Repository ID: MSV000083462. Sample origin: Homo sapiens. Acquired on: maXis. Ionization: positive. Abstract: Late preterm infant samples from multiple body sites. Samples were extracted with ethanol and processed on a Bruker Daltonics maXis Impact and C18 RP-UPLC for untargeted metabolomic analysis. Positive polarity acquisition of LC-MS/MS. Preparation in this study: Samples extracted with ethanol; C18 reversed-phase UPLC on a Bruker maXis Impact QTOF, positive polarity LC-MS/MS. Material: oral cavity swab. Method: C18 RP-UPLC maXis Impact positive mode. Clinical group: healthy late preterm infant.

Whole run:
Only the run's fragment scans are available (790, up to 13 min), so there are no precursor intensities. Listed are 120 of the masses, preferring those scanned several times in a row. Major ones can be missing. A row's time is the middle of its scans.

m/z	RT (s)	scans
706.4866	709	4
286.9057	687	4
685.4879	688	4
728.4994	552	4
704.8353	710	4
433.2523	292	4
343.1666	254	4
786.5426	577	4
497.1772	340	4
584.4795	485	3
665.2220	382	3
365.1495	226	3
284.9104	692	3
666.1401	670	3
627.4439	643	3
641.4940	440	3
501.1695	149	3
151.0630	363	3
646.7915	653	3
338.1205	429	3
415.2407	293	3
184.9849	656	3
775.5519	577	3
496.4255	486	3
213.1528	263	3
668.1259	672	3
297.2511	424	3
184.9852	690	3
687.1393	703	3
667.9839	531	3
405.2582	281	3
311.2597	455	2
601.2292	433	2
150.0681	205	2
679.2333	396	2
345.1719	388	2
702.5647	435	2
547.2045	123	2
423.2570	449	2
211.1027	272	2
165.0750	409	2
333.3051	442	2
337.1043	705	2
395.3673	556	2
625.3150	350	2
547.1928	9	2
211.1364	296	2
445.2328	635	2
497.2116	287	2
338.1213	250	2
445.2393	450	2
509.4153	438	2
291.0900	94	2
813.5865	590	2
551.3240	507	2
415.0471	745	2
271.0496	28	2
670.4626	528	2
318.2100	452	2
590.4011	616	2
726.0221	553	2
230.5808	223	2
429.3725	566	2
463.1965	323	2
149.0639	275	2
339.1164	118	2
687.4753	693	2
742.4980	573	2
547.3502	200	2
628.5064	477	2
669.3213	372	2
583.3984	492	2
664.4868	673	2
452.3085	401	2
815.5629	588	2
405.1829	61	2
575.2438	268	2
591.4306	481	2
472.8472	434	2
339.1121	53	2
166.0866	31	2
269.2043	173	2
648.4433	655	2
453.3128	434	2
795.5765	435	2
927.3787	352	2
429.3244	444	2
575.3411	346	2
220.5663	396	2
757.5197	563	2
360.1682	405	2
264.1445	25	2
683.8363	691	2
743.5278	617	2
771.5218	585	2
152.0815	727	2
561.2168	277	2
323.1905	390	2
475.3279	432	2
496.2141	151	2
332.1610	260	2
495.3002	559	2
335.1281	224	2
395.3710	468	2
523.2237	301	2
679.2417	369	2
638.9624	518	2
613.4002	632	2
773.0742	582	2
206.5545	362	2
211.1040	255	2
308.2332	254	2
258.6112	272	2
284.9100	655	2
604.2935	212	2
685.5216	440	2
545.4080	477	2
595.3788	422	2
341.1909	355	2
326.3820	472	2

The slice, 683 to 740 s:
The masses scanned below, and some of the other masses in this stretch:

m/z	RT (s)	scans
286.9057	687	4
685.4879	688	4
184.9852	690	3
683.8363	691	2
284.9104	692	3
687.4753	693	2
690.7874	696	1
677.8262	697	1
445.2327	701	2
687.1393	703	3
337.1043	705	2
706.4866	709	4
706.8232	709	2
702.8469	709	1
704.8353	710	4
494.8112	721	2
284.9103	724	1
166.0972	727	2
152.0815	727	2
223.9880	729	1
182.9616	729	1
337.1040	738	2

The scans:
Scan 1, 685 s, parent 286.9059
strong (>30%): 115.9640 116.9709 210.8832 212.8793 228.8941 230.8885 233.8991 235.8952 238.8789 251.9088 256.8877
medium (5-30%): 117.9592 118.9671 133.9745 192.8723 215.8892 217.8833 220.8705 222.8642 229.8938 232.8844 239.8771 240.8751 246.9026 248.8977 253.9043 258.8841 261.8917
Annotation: Reads as inorganic or metal-containing ion. (p = 0.80)

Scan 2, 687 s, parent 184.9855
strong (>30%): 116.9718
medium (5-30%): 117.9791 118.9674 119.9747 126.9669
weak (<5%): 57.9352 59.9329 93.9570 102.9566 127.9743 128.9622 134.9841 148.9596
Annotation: Reads as inorganic or metal-containing ion. (p = 0.80)

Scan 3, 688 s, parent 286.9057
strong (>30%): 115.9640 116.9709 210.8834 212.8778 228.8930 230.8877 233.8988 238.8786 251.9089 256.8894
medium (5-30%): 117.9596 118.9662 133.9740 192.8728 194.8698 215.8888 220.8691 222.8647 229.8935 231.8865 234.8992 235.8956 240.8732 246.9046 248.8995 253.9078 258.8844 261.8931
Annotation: Reads as inorganic or metal-containing ion. (p = 0.80)

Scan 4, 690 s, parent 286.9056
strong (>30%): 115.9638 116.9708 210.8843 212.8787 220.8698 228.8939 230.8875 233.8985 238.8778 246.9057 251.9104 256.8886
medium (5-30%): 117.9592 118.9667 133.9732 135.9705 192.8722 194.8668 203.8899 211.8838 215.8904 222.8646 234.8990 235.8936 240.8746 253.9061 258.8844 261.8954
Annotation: Reads as inorganic or metal-containing ion. (p = 0.80)

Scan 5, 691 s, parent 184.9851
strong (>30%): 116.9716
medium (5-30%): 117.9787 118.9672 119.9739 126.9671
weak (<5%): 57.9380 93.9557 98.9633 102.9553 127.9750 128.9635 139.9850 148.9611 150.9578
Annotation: Reads as inorganic or metal-containing ion. (p = 0.80)

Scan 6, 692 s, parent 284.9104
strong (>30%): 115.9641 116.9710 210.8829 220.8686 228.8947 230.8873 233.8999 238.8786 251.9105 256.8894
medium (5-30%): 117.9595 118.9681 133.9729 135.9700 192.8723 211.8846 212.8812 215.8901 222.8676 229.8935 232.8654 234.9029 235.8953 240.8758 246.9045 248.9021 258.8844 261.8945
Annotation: Reads as inorganic or metal-containing ion. (p = 0.80)

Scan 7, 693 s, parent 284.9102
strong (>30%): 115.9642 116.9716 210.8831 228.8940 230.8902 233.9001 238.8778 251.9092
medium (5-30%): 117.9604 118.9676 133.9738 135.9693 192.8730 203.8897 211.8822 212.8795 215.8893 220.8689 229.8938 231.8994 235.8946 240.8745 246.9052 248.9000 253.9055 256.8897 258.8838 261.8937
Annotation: Reads as inorganic or metal-containing ion. (p = 0.80)

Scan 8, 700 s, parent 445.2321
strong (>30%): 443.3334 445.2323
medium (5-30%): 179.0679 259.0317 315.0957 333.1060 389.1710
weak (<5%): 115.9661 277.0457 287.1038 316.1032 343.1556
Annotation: Mass differences fit C4H8 to 389.1710. Fragments: 389.1710 C16H31NaO7P+, 333.1060 C12H23NaO7P+, 315.0957 C12H21NaO6P+, 179.0679 C8H12NaO3+. Tentative composition C20H39NaO7P+.

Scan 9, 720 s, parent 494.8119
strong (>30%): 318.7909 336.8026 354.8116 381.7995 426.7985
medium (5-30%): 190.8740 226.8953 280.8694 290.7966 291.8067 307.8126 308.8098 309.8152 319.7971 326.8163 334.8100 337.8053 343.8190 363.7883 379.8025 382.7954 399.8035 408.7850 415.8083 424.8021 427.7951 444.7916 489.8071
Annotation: Reads as inorganic or metal-containing ion. (p = 0.80)

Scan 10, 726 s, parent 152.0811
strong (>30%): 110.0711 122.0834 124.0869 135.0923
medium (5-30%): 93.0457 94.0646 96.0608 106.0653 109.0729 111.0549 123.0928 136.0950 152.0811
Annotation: Mass differences fit CO to 124.0869, C2H2O to 110.0711. Fragments: 124.0869 C6H10N3+, 110.0711 C5H8N3+. Likely formula C7H9N3O ([M+H]+, ion C7H10N3O+). (p = 0.85).
Chance of each structure for C7H11N3O2 [M+H-H2O]+: 1-Methyl-L-histidine, Cn1cnc(CC(N)C(=O)O)c1, p=0.17; none of these, p=0.83

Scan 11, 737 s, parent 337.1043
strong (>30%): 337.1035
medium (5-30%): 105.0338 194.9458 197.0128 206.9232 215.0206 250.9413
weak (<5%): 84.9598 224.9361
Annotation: Tentative composition C18H18NaO5+. This scan alone may not settle the call.

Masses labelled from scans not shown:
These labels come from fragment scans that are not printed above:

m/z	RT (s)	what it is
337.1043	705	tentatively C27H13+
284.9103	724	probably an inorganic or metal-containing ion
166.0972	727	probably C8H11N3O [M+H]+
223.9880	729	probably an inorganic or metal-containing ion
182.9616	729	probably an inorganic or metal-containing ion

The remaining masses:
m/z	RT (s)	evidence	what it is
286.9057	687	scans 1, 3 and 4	probably an inorganic or metal-containing ion
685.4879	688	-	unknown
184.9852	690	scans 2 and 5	probably an inorganic or metal-containing ion
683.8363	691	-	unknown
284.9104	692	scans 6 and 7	probably an inorganic or metal-containing ion
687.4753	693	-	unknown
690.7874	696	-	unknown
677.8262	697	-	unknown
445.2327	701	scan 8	tentatively C20H39NaO7P+
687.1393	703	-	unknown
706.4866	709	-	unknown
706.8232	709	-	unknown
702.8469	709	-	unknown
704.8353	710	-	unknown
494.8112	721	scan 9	probably an inorganic or metal-containing ion
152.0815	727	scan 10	probably C7H9N3O [M+H]+
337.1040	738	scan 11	tentatively C18H18NaO5+